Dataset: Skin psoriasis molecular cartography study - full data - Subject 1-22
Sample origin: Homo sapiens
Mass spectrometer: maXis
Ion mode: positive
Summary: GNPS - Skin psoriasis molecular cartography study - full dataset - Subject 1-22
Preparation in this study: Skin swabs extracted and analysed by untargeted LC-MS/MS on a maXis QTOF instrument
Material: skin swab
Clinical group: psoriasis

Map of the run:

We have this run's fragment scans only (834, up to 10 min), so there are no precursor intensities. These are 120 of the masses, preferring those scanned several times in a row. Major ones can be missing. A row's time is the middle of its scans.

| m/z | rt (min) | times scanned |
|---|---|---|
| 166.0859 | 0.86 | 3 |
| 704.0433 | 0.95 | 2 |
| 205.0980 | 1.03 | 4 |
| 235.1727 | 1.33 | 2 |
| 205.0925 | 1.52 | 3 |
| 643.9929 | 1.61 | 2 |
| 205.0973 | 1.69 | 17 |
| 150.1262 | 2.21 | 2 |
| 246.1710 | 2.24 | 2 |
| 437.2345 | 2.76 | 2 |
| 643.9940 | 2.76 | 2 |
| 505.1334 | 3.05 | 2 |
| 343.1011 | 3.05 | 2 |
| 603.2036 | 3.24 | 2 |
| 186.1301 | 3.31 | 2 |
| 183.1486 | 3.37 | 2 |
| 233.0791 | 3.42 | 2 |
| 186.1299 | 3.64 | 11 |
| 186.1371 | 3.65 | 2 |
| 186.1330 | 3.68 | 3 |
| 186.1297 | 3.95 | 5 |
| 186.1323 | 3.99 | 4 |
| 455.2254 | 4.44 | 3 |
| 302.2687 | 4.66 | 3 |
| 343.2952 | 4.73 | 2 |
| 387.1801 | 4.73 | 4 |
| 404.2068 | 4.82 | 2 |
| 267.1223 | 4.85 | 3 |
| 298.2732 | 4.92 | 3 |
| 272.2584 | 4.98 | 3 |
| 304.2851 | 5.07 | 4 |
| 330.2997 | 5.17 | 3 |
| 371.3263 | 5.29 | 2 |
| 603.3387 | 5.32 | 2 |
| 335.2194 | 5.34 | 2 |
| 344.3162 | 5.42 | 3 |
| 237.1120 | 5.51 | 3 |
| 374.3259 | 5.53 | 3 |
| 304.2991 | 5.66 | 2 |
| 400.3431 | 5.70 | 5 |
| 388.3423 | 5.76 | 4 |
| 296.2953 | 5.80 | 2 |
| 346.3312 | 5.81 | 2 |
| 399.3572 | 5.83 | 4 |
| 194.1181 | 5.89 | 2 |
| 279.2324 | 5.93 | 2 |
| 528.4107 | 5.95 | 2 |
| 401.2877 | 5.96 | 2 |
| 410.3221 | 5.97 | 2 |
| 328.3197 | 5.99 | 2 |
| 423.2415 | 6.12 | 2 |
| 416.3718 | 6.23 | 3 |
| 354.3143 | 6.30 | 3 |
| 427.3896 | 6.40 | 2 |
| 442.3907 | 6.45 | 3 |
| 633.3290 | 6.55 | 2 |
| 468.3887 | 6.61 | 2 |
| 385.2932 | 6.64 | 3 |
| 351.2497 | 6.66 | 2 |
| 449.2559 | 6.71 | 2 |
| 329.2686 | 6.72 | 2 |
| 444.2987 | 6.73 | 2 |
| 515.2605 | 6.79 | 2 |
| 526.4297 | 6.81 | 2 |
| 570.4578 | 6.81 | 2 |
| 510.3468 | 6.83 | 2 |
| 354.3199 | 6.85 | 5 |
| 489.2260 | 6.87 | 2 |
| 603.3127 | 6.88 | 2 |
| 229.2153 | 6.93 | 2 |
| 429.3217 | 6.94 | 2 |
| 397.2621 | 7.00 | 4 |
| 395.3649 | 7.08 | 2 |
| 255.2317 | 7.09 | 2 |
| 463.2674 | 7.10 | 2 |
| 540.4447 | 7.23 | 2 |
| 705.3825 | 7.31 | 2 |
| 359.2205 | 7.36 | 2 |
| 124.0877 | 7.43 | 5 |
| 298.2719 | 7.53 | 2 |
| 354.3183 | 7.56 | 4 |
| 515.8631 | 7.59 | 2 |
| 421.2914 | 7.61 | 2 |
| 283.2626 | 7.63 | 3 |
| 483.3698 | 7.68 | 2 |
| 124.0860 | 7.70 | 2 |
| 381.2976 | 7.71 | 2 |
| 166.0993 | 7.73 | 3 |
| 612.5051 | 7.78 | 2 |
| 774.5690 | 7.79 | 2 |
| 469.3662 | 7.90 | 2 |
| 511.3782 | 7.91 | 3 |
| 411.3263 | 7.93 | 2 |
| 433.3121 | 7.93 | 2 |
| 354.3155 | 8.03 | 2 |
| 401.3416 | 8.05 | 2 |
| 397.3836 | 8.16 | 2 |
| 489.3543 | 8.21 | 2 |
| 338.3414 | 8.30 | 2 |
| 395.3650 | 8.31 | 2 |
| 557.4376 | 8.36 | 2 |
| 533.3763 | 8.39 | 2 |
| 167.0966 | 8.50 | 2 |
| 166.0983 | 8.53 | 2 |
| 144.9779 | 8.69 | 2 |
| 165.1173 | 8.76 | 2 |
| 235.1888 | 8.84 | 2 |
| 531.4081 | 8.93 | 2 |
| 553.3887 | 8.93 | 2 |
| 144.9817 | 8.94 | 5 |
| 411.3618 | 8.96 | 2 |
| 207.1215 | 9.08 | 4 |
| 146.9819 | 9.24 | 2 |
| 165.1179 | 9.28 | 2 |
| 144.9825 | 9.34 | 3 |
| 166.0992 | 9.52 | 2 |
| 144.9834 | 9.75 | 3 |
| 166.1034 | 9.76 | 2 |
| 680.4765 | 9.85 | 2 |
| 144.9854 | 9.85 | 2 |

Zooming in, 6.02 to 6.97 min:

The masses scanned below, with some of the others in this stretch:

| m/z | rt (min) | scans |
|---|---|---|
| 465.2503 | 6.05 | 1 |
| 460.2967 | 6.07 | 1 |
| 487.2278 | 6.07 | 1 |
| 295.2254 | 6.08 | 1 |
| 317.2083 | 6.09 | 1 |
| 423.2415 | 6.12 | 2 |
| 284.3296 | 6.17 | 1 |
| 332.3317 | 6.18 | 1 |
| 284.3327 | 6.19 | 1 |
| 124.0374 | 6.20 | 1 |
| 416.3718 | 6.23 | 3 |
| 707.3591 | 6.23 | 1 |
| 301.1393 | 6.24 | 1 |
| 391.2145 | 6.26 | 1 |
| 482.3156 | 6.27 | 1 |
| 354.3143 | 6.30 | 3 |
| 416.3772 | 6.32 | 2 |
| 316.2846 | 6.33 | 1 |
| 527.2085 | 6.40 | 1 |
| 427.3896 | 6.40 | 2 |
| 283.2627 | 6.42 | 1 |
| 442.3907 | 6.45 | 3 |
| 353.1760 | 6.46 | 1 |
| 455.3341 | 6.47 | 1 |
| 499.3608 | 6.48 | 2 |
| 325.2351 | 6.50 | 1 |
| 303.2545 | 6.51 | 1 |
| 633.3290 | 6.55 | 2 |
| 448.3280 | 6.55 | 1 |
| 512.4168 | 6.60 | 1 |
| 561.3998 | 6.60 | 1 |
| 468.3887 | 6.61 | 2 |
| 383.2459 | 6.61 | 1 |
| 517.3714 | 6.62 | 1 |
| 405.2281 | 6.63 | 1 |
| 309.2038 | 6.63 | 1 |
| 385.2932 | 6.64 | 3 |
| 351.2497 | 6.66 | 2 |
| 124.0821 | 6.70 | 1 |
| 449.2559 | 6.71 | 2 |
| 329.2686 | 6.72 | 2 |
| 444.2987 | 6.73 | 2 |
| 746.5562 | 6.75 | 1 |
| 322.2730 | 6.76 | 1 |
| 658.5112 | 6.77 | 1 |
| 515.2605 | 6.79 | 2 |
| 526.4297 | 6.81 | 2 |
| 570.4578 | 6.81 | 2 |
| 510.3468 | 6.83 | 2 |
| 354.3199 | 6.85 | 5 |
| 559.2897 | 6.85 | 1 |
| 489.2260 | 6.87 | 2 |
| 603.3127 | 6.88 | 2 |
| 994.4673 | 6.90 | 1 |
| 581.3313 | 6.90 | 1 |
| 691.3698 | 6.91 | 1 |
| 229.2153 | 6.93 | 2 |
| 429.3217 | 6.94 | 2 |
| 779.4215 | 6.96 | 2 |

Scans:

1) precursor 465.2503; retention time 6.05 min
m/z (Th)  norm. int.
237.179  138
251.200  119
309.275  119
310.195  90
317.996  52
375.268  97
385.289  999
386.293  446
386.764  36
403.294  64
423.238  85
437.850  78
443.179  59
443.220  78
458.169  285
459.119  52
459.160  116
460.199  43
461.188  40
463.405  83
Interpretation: Tentatively CCCCCCCCCCCCOCCOCCOCCOCCOS(=O)(=O)O or a related isomer (C20H42O8S, [M+Na]+). A better scan would help confirm this.
Annotated peaks: 309.275: C18H38NaO2+ (loss of C2H4O6S) | 385.289: C20H42NaO5+ (loss of SO3) | 423.238: C20H39O7S+

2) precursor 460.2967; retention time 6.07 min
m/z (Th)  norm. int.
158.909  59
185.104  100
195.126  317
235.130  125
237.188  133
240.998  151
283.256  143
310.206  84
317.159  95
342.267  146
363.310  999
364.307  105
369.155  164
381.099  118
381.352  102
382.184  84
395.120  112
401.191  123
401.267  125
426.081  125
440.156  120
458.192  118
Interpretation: Elutes with scan 1, and together they fit one molecule, C20H42O8S, as [M+Na]+ there and [M+NH4]+ here. That would make the ion C20H46NO8S+.

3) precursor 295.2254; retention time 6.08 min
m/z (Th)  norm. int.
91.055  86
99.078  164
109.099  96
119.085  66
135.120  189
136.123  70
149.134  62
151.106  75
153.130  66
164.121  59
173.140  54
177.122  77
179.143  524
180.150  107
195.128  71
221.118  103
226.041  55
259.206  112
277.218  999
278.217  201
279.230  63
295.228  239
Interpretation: Ion C18H31O3+, likely [M+H]+ of C18H30O3; structure open. A better scan would help confirm this.
Annotated peaks: 91.055: C7H7+ | 119.085: C9H11+ (loss of C9H20O3) | 179.143: C12H19O+ (loss of C6H12O2) | 259.206: C18H27O+ (loss of 2 H2O) | 277.218: C18H29O2+ (loss of H2O) | 295.228: C18H31O3+ precursor

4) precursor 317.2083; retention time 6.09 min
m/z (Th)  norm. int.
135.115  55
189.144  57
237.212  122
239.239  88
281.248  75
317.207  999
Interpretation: Comes out with scan 3, and together they fit one molecule, C18H30O3, as [M+H]+ there and [M+Na]+ here. The ion is then C18H30NaO3+.

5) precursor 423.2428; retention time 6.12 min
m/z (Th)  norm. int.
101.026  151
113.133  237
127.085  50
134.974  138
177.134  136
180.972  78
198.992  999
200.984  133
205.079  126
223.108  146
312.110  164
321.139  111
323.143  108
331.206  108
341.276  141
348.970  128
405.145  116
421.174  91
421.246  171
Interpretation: Ion formula probably C20H39O7S+.

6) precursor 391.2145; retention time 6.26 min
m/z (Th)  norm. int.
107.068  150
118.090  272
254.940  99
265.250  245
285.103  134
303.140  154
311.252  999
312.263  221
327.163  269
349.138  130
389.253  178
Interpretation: Ion formula probably C17H36NaO6S+. Another ion of the same compound would help confirm this. Much of the strong signal is not assigned to this ion.

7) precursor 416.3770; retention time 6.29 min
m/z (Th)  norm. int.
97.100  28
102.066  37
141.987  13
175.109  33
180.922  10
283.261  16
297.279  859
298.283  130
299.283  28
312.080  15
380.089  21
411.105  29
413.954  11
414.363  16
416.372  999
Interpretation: Ion formula probably C24H50NO4+.
Annotated peaks: 297.279: C19H37O2+ (loss of C5H13NO2) | 416.372: C24H50NO4+ precursor
Structure candidates for C24H50NO4 [M]+, most likely first: CCCCCCCCCCCCCCCCC(=O)OCC[N+](C)(CCO)CCO (in silico) 0.11 | other 0.89

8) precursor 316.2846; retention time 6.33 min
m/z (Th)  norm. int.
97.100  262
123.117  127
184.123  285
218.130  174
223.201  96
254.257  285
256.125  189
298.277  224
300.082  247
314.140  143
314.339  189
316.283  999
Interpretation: Ion formula probably C18H38NO3+.

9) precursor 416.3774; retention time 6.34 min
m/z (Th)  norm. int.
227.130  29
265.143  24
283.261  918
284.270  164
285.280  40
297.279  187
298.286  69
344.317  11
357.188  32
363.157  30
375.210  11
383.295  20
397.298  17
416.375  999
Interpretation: Ion formula probably C24H50NO4+.
Annotated peaks: 283.261: C18H35O2+ (loss of C6H15NO2) | 285.280: C18H37O2+ (loss of C6H13NO2) | 297.279: C19H37O2+ (loss of C5H13NO2) | 416.375: C24H50NO4+ precursor

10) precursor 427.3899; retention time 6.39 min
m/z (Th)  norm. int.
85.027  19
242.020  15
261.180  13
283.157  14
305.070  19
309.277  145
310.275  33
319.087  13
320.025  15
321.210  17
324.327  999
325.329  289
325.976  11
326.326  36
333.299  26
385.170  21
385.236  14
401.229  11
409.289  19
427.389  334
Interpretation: Tentatively carboxymethyl-dimethyl-[3-(octadecanoylamino)propyl]azanium, CCCCCCCCCCCCCCCCCC(=O)NCCC[N+](C)(C)CC(=O)[O-] or a related isomer (C25H50N2O3, [M+H]+). A better scan would help confirm this.
Annotated peaks: 309.277: C20H37O2+ (loss of C5H14N2O) | 324.327: C21H42NO+ (loss of C4H9NO2) | 427.389: C25H51N2O3+ precursor

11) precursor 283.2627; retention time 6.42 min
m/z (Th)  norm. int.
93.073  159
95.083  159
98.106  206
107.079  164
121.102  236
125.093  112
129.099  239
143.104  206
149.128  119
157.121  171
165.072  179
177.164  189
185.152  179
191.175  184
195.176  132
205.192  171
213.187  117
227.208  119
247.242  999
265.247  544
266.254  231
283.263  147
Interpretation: Ion C18H35O2+, likely [M+H]+ of C18H34O2; structure open. Much of the strong signal is not assigned to this ion.

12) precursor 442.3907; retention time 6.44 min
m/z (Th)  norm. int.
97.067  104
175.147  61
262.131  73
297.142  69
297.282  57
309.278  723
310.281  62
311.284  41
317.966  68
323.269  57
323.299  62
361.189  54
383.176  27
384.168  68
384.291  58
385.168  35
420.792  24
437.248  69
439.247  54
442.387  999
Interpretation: Ion formula C26H52NO4+; adduct and structure open. A better scan would help confirm this.
Annotated peaks: 175.147: C13H19+ | 309.278: C20H37O2+ (loss of C6H15NO2) | 442.387: C26H52NO4+ precursor

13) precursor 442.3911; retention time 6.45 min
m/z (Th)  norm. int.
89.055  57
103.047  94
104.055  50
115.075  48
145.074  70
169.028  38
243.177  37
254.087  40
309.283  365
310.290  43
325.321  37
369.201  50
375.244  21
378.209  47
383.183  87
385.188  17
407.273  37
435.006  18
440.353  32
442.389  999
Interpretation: Ion formula C26H52NO4+; adduct and structure open. A better scan would help confirm this.

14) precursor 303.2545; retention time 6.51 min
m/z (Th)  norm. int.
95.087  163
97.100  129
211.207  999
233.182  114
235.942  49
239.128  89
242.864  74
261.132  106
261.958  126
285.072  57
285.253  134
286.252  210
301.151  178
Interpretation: Tentatively the lipid MG 14:0 (C17H34O4, [M+H]+). A better scan would help confirm this.
Annotated peaks: 97.100: C7H13+ | 211.207: C14H27O+ (loss of C3H8O3)

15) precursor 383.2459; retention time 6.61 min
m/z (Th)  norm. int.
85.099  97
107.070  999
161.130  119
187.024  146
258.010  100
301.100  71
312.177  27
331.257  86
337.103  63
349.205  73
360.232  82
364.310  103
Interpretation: Likely 2-(2-tetradecoxyethoxy)ethyl hydrogen sulfate, CCCCCCCCCCCCCCOCCOCCOS(=O)(=O)O or a close isomer (C18H38O6S, [M+H]+). A better scan would help confirm this.
Annotated peaks: 107.070: C4H11O3+ | 349.205: C17H33O5S+

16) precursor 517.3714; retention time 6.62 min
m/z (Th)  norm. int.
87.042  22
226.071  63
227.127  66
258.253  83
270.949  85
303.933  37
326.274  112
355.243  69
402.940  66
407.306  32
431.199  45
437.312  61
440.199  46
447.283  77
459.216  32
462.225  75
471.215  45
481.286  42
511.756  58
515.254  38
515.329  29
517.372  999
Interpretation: Ion formula probably C26H54NaO8+. Another ion of the same compound would help confirm this.

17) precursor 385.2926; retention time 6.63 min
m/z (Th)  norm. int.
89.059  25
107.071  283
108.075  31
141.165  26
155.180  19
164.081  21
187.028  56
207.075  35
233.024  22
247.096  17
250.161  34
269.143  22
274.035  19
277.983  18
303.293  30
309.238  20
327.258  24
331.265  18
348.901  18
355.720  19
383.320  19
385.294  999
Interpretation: Likely 3,6,9,12-Tetraoxatetracosan-1-ol, CCCCCCCCCCCCOCCOCCOCCOCCO or a close isomer (C20H42O5, [M+Na]+). Another ion of the same compound would help confirm this.
Annotated peaks: 107.071: C4H11O3+ | 155.180: C11H23+ | 309.238: C17H34NaO3+ (loss of C3H8O2) | 385.294: C20H42NaO5+ precursor

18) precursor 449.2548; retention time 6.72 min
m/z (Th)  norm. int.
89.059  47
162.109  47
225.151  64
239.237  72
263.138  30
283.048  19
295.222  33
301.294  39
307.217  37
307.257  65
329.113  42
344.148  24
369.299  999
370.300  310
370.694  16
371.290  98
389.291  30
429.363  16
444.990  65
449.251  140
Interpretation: Likely 2-[2-(2-tetradecoxyethoxy)ethoxy]ethyl hydrogen sulfate, CCCCCCCCCCCCCCOCCOCCOCCOS(=O)(=O)O or a close isomer (C20H42O7S, [M+Na]+). Likely class: Organic sulfuric acids and derivatives.
Annotated peaks: 89.059: C4H9O2+ | 239.237: C16H31O+ | 369.299: C20H42NaO4+ (loss of SO3) | 449.251: C20H42NaO7S+ precursor

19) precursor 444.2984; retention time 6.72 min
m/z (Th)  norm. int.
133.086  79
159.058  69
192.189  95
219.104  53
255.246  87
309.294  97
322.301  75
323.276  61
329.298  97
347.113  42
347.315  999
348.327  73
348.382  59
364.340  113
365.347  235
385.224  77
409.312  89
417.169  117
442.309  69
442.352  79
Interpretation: Elutes with scan 18, and together they fit one molecule, C20H42O7S, as [M+Na]+ there and [M+NH4]+ here. Tentatively 2-[2-(2-tetradecoxyethoxy)ethoxy]ethyl hydrogen sulfate, CCCCCCCCCCCCCCOCCOCCOCCOS(=O)(=O)O or a related isomer (C20H42O7S, [M+NH4]+).
Annotated peaks: 133.086: C6H13O3+ | 219.104: C10H19O3S+ | 347.315: C20H43O4+ (loss of H3NO3S) | 385.224: C17H37O7S+ (loss of C3H9N)

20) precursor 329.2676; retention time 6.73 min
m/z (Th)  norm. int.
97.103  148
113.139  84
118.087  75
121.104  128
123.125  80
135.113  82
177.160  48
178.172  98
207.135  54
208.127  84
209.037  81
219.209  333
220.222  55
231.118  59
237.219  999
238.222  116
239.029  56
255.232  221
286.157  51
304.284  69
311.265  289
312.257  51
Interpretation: Tentatively the lipid MG 16:1 (C19H36O4, [M+H]+).
Annotated peaks: 219.209: C16H27+ | 237.219: C16H29O+ (loss of C3H8O3) | 255.232: C16H31O2+ (loss of C3H6O2)

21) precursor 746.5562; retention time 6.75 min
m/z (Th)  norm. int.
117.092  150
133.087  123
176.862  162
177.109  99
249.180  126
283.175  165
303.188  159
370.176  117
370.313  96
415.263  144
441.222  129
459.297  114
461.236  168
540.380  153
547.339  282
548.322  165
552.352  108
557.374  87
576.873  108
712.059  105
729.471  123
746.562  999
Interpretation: Ion formula probably C37H80NO13+. A better scan would help confirm this.

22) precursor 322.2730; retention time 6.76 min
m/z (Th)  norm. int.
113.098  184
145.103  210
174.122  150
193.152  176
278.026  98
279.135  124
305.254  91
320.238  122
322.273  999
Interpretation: Ion formula probably C20H36NO2+.

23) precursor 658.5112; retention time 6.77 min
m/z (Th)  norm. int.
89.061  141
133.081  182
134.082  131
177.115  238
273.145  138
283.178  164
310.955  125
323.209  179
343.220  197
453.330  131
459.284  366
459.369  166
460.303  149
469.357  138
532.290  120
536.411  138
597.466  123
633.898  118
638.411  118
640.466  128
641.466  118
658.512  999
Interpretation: Ion formula probably C33H72NO11+. A better scan would help confirm this.

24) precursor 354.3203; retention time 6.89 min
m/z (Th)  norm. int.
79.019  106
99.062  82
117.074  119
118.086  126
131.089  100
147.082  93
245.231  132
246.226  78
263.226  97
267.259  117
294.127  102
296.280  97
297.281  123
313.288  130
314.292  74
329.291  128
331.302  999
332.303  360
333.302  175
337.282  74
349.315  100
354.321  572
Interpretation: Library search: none. No formula scored well. Low-mass fragments fit 118.086 C5H12NO2+, 79.019 C5H3O+.

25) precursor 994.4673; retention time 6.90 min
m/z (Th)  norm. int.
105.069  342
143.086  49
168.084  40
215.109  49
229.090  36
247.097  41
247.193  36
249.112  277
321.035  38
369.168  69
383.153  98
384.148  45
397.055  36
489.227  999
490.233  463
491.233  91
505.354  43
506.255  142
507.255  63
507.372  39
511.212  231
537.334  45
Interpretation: Ion formula probably C60H68NO12+. Another ion of the same compound would help confirm this.
Annotated peaks: 105.069: C8H9+ | 143.086: C11H11+ | 247.097: C14H15O4+ | 249.112: C14H17O4+ | 369.168: C22H25O5+ | 383.153: C15H27O11+ | 384.148: C14H26NO11+ | 489.227: C30H33O6+ | 506.255: C30H36NO6+ | 511.212: C32H31O6+

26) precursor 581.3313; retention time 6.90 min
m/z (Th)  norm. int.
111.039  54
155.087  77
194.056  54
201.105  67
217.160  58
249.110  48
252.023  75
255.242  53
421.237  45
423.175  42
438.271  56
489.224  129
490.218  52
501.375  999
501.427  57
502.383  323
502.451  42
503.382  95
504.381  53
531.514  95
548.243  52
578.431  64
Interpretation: Ion C26H54NaO10S+, likely [M+Na]+ of C26H54O10S; structure open. Likely class: Organic sulfuric acids and derivatives. A better scan would help confirm this.
Annotated peaks: 217.160: C12H25OS+ | 501.375: C26H54NaO7+ (loss of SO3)
Structure candidates for C26H54O10S [M+Na]+, most likely first: CCCCCCCCCCCCCCOCCOCCOCCOCCOCCOCCOS(=O)(=O)O 0.38 | other 0.62

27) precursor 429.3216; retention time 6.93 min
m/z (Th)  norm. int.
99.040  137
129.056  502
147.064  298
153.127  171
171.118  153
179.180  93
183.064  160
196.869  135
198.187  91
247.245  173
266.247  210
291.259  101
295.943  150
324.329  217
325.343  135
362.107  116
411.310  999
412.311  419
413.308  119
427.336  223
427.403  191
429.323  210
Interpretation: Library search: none. No formula scored well. Neutral losses: H2O to 411.310. Low-mass fragments fit 171.118 C13H15+.

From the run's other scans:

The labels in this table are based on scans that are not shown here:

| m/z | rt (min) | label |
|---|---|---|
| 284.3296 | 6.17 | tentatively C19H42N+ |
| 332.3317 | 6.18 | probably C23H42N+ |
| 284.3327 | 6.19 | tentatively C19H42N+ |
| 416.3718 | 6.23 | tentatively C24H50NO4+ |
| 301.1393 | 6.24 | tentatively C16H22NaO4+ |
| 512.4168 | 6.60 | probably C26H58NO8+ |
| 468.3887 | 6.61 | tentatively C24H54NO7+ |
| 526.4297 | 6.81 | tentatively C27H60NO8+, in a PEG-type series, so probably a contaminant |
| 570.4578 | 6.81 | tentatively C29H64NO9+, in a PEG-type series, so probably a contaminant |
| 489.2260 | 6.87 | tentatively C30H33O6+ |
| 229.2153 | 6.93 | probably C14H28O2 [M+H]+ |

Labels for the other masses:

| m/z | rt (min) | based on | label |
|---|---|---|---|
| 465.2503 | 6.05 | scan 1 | tentatively CCCCCCCCCCCCOCCOCCOCCOCCOS(=O)(=O)O or an isomer, C20H42O8S [M+Na]+, usually a lab contaminant |
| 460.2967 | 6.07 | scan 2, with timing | probably [M+NH4]+ of the molecule that gives 465.2503 (tentatively CCCCCCCCCCCCOCCOCCOCCOCCOS(=O)(=O)O or an isomer), usually a lab contaminant |
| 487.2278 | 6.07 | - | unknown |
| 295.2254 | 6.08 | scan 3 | probably C18H30O3 [M+H]+ |
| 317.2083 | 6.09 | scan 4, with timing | probably [M+Na]+ of the molecule that gives 295.2254 (C18H30O3) |
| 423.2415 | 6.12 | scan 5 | tentatively C20H39O7S+ |
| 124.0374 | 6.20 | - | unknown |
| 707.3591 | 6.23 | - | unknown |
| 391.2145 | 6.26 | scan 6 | tentatively C17H36NaO6S+ (the spectrum may be mixed) |
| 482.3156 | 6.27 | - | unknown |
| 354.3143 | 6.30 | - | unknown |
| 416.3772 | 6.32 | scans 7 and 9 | tentatively C24H50NO4+ |
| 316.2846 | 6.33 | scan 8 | tentatively C18H38NO3+ |
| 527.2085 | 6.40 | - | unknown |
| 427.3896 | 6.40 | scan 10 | tentatively carboxymethyl-dimethyl-[3-(octadecanoylamino)propyl]azanium or an isomer, C25H50N2O3 [M+H]+, usually a lab contaminant |
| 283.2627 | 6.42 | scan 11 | probably C18H34O2 [M+H]+ (the spectrum may be mixed) |
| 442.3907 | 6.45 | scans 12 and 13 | probably C26H52NO4+ |
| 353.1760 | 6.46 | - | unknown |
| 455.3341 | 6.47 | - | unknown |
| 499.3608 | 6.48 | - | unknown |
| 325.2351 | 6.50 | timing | probably [M+Na]+ of the molecule that gives 303.2545 (tentatively MG 14:0) |
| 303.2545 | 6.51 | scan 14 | tentatively MG 14:0, C17H34O4 [M+H]+ |
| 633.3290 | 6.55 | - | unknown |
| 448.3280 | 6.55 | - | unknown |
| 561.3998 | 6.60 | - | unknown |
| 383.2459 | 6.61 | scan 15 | likely 2-(2-tetradecoxyethoxy)ethyl hydrogen sulfate or an isomer, C18H38O6S [M+H]+, usually a lab contaminant |
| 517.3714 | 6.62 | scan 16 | tentatively C26H54NaO8+ |
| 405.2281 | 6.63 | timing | probably [M+Na]+ of the molecule that gives 383.2459 (C18H38O6S), usually a lab contaminant |
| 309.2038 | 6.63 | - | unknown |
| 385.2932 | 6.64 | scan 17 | likely 3,6,9,12-Tetraoxatetracosan-1-ol or an isomer, C20H42O5 [M+Na]+, usually a lab contaminant |
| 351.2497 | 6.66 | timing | probably [M+Na]+ of the molecule that gives 329.2686 (tentatively MG 16:1) |
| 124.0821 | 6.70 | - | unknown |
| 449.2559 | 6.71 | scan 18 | likely 2-[2-(2-tetradecoxyethoxy)ethoxy]ethyl hydrogen sulfate or an isomer, C20H42O7S [M+Na]+, usually a lab contaminant |
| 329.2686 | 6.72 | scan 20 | tentatively MG 16:1, C19H36O4 [M+H]+ |
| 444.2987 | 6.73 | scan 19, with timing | probably [M+NH4]+ of the molecule that gives 449.2559 (C20H42O7S), usually a lab contaminant |
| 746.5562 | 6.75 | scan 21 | tentatively C37H80NO13+ |
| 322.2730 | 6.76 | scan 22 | tentatively C20H36NO2+ |
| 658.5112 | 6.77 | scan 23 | tentatively C33H72NO11+, in a PEG-type series, so probably a contaminant |
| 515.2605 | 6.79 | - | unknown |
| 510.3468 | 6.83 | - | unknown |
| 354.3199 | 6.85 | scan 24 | unknown |
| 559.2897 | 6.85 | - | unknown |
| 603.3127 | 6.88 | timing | probably [M+2Na-H]+ of the molecule that gives 581.3313 (C26H54O10S) |
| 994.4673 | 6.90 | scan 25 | tentatively C60H68NO12+ |
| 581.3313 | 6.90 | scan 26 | probably C26H54O10S [M+Na]+ |
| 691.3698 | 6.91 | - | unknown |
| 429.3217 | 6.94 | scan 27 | unknown |
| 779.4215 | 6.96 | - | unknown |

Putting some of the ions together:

- At 6.05 min, 2 masses probably come from one molecule, tentatively CCCCCCCCCCCCOCCOCCOCCOCCOS(=O)(=O)O or an isomer (C20H42O8S), usually a lab contaminant: 465.2503 [M+Na]+ and 460.2967 [M+NH4]+.
- At 6.08 min, 2 masses probably come from one molecule, C18H30O3: 295.2254 [M+H]+ and 317.2083 [M+Na]+.
- At 6.51 min, 2 masses probably come from one molecule, tentatively MG 14:0 (C17H34O4): 303.2545 [M+H]+ and 325.2351 [M+Na]+.
- At 6.61 min, 2 masses probably come from one molecule, likely 2-(2-tetradecoxyethoxy)ethyl hydrogen sulfate or an isomer (C18H38O6S), usually a lab contaminant: 383.2459 [M+H]+ and 405.2281 [M+Na]+.
- At 6.71 min, 2 masses probably come from one molecule, likely 2-[2-(2-tetradecoxyethoxy)ethoxy]ethyl hydrogen sulfate or an isomer (C20H42O7S), usually a lab contaminant: 449.2559 [M+Na]+ and 444.2987 [M+NH4]+.
- At 6.72 min, 2 masses probably come from one molecule, tentatively MG 16:1 (C19H36O4): 329.2686 [M+H]+ and 351.2497 [M+Na]+.
- At 6.90 min, 2 masses probably come from one molecule, C26H54O10S: 581.3313 [M+Na]+ and 603.3127 [M+2Na-H]+.